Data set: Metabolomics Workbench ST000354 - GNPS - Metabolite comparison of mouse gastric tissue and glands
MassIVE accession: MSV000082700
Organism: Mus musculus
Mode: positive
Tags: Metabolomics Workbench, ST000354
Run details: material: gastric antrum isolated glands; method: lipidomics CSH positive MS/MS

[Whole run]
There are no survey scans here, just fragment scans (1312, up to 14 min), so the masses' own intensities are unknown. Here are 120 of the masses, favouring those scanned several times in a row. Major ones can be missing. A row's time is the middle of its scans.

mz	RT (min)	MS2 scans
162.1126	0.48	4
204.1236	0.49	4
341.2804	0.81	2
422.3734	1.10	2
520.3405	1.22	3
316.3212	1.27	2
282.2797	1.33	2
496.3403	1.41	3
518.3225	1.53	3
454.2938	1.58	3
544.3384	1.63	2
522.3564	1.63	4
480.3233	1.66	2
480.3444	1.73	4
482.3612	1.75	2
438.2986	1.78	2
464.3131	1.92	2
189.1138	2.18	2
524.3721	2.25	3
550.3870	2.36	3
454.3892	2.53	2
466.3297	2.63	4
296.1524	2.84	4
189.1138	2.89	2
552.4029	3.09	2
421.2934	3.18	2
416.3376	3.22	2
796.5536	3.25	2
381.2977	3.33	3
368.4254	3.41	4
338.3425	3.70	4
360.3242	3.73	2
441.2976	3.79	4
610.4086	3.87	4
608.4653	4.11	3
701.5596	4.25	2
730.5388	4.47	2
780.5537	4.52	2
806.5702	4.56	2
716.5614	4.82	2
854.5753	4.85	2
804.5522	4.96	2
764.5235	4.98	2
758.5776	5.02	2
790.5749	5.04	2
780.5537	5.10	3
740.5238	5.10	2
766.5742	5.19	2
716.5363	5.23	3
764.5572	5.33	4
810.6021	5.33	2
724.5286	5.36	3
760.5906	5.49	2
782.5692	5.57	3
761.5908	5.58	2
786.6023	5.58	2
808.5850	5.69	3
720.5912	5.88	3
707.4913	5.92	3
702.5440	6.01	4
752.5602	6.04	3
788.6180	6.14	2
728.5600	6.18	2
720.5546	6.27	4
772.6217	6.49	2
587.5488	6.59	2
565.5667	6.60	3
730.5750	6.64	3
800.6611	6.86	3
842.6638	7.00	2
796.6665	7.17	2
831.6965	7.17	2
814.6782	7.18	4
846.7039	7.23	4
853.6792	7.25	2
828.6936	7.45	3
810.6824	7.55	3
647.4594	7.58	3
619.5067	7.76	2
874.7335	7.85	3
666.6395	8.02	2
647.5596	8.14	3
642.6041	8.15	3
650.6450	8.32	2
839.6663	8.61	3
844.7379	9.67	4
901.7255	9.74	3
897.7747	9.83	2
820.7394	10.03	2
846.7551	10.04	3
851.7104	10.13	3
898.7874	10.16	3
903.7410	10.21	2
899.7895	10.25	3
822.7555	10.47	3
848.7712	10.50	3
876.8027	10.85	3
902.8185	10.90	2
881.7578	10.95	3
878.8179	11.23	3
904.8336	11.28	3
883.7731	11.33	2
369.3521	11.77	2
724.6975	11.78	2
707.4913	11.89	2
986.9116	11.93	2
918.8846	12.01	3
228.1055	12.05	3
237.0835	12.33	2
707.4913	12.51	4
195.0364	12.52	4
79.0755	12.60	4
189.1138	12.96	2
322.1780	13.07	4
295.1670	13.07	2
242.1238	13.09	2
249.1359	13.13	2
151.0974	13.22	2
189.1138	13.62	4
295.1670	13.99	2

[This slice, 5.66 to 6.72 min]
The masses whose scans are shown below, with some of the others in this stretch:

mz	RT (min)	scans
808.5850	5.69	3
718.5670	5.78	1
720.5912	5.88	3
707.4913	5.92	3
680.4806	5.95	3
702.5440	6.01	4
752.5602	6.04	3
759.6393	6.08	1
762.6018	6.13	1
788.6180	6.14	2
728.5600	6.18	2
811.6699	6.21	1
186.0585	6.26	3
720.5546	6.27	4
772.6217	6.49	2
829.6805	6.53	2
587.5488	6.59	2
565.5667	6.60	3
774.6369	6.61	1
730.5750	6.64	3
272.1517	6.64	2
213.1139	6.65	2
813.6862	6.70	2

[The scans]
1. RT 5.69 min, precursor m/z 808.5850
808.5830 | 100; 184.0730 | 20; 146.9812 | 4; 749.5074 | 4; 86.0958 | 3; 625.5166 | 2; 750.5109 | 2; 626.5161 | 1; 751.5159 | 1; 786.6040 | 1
Tentative composition C44H84NNaO8P+. This ion alone may not settle the call.
Fragment ions: 808.5830 = C44H84NNaO8P+ (precursor); 749.5074 = C41H75NaO8P+ (C3H9N lost); 146.9812 = C2H5NaO4P+; 86.0958 = C5H12N+

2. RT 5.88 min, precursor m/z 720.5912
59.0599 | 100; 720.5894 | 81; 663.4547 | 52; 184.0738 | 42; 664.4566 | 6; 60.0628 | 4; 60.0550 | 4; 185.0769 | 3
Composition C40H83NO7P+; not identified further. A better scan would help confirm this. Much of the strong signal is not assigned to this ion.

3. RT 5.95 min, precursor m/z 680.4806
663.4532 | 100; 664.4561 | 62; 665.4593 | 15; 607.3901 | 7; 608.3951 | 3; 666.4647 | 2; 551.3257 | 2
Likely Tris(2,4-di-tert-butylphenyl)phosphate, CC(C)(C)c1ccc(OP(=O)(Oc2ccc(C(C)(C)C)cc2C(C)(C)C)Oc2ccc(C(C)(C)C)cc2C(C)(C)C)c(C(C)(C)C)c1 (C42H63O4P, [M+NH4]+). A better scan would help confirm this.
Chance of each structure for C42H63O4P [M+NH4]+: 0.75 Tris(2,4-di-tert-butylphenyl)phosphate, CC(C)(C)c1ccc(OP(=O)(Oc2ccc(C(C)(C)C)cc2C(C)(C)C)Oc2ccc(C(C)(C)C)cc2C(C)(C)C)c(C(C)(C)C)c1; 0.25 other
Fragment ions: 663.4532 = C42H64O4P+ (NH3 lost); 607.3901 = C38H56O4P+ (C4H11N lost)

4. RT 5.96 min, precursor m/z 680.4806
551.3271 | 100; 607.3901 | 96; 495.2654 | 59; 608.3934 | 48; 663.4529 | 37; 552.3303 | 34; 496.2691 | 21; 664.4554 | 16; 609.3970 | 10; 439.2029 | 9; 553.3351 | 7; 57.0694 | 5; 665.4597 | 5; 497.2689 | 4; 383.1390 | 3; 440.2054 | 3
Likely Tris(2,4-di-tert-butylphenyl)phosphate, CC(C)(C)c1ccc(OP(=O)(Oc2ccc(C(C)(C)C)cc2C(C)(C)C)Oc2ccc(C(C)(C)C)cc2C(C)(C)C)c(C(C)(C)C)c1 or a close isomer (C42H63O4P, [M+NH4]+). Class: Organic phosphoric acids and derivatives.
Chance of each structure for C42H63O4P [M+NH4]+: 0.40 Tris(2,4-di-tert-butylphenyl)phosphate, CC(C)(C)c1ccc(OP(=O)(Oc2ccc(C(C)(C)C)cc2C(C)(C)C)Oc2ccc(C(C)(C)C)cc2C(C)(C)C)c(C(C)(C)C)c1; 0.60 other
Fragment ions: 663.4529 = C42H64O4P+ (NH3 lost); 607.3901 = C38H56O4P+ (C4H11N lost); 551.3271 = C34H48O4P+ (C8H19N lost); 495.2654 = C30H40O4P+ (C12H27N lost); 439.2029 = C26H32O4P+; 57.0694 = C4H9+

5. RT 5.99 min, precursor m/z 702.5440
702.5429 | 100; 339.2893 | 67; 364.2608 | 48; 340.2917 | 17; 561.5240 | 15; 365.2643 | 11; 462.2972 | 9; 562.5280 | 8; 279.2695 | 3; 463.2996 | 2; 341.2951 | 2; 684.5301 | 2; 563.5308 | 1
Likely formula C39H76NO7P ([M+H]+, ion C39H77NO7P+). A better scan would help confirm this.
Fragment ions: 702.5429 = C39H77NO7P+ (precursor); 561.5240 = C37H69O3+ (C2H8NO4P lost); 462.2972 = C23H45NO6P+; 364.2608 = C18H39NO4P+; 339.2893 = C21H39O3+

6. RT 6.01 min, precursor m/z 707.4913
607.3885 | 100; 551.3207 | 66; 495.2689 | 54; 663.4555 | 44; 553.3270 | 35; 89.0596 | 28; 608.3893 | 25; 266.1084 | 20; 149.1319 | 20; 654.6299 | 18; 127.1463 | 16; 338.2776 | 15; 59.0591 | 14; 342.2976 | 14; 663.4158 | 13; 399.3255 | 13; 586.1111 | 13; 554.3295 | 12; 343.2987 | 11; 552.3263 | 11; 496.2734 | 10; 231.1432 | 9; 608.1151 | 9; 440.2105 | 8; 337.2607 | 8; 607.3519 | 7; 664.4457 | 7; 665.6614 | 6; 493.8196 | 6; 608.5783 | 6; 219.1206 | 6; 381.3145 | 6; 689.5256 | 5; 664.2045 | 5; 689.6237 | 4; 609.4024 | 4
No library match. Formula: undetermined. Low-mass fragments fit 149.1319 C11H17+, 89.0596 C4H9O2+.

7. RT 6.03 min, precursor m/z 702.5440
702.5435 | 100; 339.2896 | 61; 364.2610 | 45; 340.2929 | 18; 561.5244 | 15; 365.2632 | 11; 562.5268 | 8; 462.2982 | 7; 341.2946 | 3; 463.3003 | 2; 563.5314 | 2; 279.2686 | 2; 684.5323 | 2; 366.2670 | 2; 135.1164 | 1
Likely formula C39H76NO7P ([M+H]+, ion C39H77NO7P+). Class: Glycerophospholipids.
Fragment ions: 702.5435 = C39H77NO7P+ (precursor); 561.5244 = C37H69O3+ (C2H8NO4P lost); 462.2982 = C23H45NO6P+; 364.2610 = C18H39NO4P+; 339.2896 = C21H39O3+

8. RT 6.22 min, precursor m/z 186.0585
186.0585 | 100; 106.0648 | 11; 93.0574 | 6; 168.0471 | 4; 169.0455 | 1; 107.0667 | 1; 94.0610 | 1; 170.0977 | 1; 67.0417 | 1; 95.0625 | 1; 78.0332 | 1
Likely formula C8H11NO2S ([M+H]+, ion C8H12NO2S+). A better scan would help confirm this.
Fragment ions: 186.0585 = C8H12NO2S+ (precursor); 168.0471 = C8H10NOS+ (H2O lost); 106.0648 = C7H8N+ (CH4O2S lost); 93.0574 = C6H7N+•; 78.0332 = C5H4N+ (C3H8O2S lost)

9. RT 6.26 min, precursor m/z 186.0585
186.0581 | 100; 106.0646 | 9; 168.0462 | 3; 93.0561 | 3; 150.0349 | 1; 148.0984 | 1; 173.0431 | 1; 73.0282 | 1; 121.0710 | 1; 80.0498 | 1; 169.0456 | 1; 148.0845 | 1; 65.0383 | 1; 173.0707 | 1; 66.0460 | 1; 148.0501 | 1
Likely formula C8H11NO2S ([M+H]+, ion C8H12NO2S+). A better scan would help confirm this.
Fragment ions: 186.0581 = C8H12NO2S+ (precursor); 106.0646 = C7H8N+ (CH4O2S lost); 80.0498 = C5H6N+ (C3H6O2S lost); 73.0282 = C3H5O2+ (C5H7NS lost); 65.0383 = C5H5+ (C3H7NO2S lost)

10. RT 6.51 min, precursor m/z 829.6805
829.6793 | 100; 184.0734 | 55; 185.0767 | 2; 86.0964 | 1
Tentative composition C47H94N2O7P+.
Fragment ions: 829.6793 = C47H94N2O7P+ (precursor); 184.0734 = C5H15NO4P+

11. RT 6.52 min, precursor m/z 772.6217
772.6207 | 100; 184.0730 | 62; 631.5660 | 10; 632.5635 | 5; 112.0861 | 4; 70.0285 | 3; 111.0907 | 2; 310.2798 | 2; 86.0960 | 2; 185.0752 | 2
ether phosphatidylcholine; PC O-36:2; C44H86NO7P; [M+H]+. Only the total of carbons and double bonds is known.
Fragment ions: 772.6207 = C44H87NO7P+ (precursor); 631.5660 = C41H75O4+; 184.0730 = C5H15NO4P+; 70.0285 = C3H4NO+

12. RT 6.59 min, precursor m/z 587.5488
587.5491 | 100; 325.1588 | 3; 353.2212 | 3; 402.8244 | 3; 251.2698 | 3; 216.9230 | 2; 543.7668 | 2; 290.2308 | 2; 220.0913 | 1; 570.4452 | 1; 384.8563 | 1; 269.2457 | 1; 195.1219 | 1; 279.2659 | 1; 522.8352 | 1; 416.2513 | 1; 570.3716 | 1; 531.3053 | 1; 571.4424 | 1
Composition C36H72N2NaO2+; not identified further. This ion alone may not settle the call.

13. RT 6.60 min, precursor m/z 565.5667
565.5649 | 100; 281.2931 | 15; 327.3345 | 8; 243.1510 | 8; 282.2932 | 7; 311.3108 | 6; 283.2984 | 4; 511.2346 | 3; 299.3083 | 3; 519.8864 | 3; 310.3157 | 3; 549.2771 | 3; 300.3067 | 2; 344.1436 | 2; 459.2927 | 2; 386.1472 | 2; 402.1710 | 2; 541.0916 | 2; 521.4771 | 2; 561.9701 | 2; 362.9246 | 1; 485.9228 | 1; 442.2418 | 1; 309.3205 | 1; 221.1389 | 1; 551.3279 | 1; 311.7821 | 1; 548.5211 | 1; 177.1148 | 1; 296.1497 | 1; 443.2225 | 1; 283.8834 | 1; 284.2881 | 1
Tentative composition C36H73N2O2+.

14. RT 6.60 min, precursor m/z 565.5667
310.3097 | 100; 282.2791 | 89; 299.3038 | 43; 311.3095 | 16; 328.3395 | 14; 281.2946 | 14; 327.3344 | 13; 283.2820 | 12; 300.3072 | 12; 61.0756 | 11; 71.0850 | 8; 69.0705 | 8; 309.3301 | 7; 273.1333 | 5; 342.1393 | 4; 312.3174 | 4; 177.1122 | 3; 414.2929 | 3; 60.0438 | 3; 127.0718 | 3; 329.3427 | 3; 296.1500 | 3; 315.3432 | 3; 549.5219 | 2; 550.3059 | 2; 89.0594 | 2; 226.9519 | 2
Likely N-[2-(hexadecanoylamino)ethyl]octadecanamide, CCCCCCCCCCCCCCCCCC(=O)NCCNC(=O)CCCCCCCCCCCCCCC or a close isomer (C36H72N2O2, [M+H]+). A better scan would help confirm this.
Fragment ions: 310.3097 = C20H40NO+; 282.2791 = C18H36NO+; 281.2946 = C18H37N2+; 71.0850 = C5H11+; 69.0705 = C5H9+; 61.0756 = C2H9N2+

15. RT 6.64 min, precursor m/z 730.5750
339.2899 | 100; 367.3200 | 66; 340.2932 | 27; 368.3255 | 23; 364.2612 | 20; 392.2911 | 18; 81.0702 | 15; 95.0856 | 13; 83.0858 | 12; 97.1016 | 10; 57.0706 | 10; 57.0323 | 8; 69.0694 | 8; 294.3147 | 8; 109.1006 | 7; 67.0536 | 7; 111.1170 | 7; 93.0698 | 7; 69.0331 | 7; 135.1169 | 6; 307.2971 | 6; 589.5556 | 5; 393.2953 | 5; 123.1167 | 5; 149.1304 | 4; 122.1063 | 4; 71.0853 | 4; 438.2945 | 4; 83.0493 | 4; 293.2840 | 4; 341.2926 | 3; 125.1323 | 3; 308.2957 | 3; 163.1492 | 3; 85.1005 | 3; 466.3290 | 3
Lipid PE O-36:2 (C41H80NO7P, [M+H]+); chains and positions are not fixed.
Fragment ions: 589.5556 = C39H73O3+ (C2H8NO4P lost); 392.2911 = C20H43NO4P+; 367.3200 = C23H43O3+; 364.2612 = C18H39NO4P+; 339.2899 = C21H39O3+; 294.3147 = C20H40N+; 135.1169 = C10H15+; 123.1167 = C9H15+; 111.1170 = C8H15+; 109.1006 = C8H13+; 97.1016 = C7H13+; 95.0856 = C7H11+; 93.0698 = C7H9+; 83.0858 = C6H11+; 81.0702 = C6H9+; 69.0694 = C5H9+; 69.0331 = C4H5O+; 67.0536 = C5H7+; 57.0706 = C4H9+

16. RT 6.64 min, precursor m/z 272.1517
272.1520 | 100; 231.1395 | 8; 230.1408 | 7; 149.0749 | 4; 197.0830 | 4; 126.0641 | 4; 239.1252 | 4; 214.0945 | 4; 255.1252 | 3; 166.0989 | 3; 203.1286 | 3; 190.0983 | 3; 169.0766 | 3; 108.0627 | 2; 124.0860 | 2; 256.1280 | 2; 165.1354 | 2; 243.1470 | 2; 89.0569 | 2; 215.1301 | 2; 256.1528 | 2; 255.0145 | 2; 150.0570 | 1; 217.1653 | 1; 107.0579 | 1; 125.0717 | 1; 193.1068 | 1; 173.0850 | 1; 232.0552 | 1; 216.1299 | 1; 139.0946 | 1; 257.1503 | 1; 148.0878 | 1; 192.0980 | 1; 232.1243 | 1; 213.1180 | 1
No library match. Formula: undetermined. Neutral losses: NH3 to 255.1252, C2H2O to 230.1408.

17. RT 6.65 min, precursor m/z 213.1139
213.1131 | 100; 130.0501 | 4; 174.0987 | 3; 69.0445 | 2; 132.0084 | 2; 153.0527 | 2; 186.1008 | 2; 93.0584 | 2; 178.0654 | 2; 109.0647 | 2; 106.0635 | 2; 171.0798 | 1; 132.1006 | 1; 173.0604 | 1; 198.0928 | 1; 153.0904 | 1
Tentative composition C12H13N4+.

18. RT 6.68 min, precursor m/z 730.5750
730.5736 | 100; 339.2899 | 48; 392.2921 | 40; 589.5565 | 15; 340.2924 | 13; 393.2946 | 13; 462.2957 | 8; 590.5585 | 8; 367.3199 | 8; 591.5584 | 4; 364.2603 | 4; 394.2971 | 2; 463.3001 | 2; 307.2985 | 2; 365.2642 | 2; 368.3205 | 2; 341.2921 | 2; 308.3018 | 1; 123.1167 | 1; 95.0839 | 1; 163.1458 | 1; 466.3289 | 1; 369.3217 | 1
A weak lead: PE O-36:2, C41H80NO7P, [M+H]+.
Fragment ions: 730.5736 = C41H81NO7P+ (precursor); 589.5565 = C39H73O3+ (C2H8NO4P lost); 462.2957 = C23H45NO6P+; 392.2921 = C20H43NO4P+; 367.3199 = C23H43O3+; 364.2603 = C18H39NO4P+; 339.2899 = C21H39O3+

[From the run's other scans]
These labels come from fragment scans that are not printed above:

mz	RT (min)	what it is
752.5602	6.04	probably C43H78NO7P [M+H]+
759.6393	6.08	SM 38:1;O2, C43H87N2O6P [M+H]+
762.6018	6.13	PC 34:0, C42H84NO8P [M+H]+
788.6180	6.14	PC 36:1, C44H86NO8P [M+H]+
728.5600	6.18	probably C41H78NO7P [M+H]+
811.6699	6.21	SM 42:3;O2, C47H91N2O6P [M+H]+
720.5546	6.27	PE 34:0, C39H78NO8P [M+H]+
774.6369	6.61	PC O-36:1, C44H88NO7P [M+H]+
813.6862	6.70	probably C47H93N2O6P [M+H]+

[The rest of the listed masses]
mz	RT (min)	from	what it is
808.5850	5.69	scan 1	tentatively C44H84NNaO8P+
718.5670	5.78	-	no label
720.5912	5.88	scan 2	probably C40H83NO7P+ (the spectrum may be mixed)
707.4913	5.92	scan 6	no label
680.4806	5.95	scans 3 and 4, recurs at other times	likely Tris(2,4-di-tert-butylphenyl)phosphate, C42H63O4P [M+NH4]+, usually a lab contaminant (perhaps background, or a peak's tail)
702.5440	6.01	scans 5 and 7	probably C39H76NO7P [M+H]+
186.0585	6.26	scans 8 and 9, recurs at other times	probably C8H11NO2S [M+H]+ (perhaps background, or a peak's tail)
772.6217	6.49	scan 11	PC O-36:2, C44H86NO7P [M+H]+
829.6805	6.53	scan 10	tentatively C47H94N2O7P+
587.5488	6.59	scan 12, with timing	probably [M+Na]+ of the molecule that gives 565.5667 (likely N-[2-(hexadecanoylamino)ethyl]octadecanamide or an isomer), usually a lab contaminant
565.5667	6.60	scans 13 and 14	likely N-[2-(hexadecanoylamino)ethyl]octadecanamide or an isomer, C36H72N2O2 [M+H]+, usually a lab contaminant
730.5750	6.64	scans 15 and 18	PE O-36:2, C41H80NO7P [M+H]+
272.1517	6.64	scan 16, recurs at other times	no label (perhaps background, or a peak's tail)
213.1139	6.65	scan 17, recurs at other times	tentatively C12H13N4+ (perhaps background, or a peak's tail)

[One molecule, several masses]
- At 6.60 min, 2 masses probably come from one molecule, likely N-[2-(hexadecanoylamino)ethyl]octadecanamide or an isomer (C36H72N2O2), usually a lab contaminant: 565.5667 [M+H]+ and 587.5488 [M+Na]+.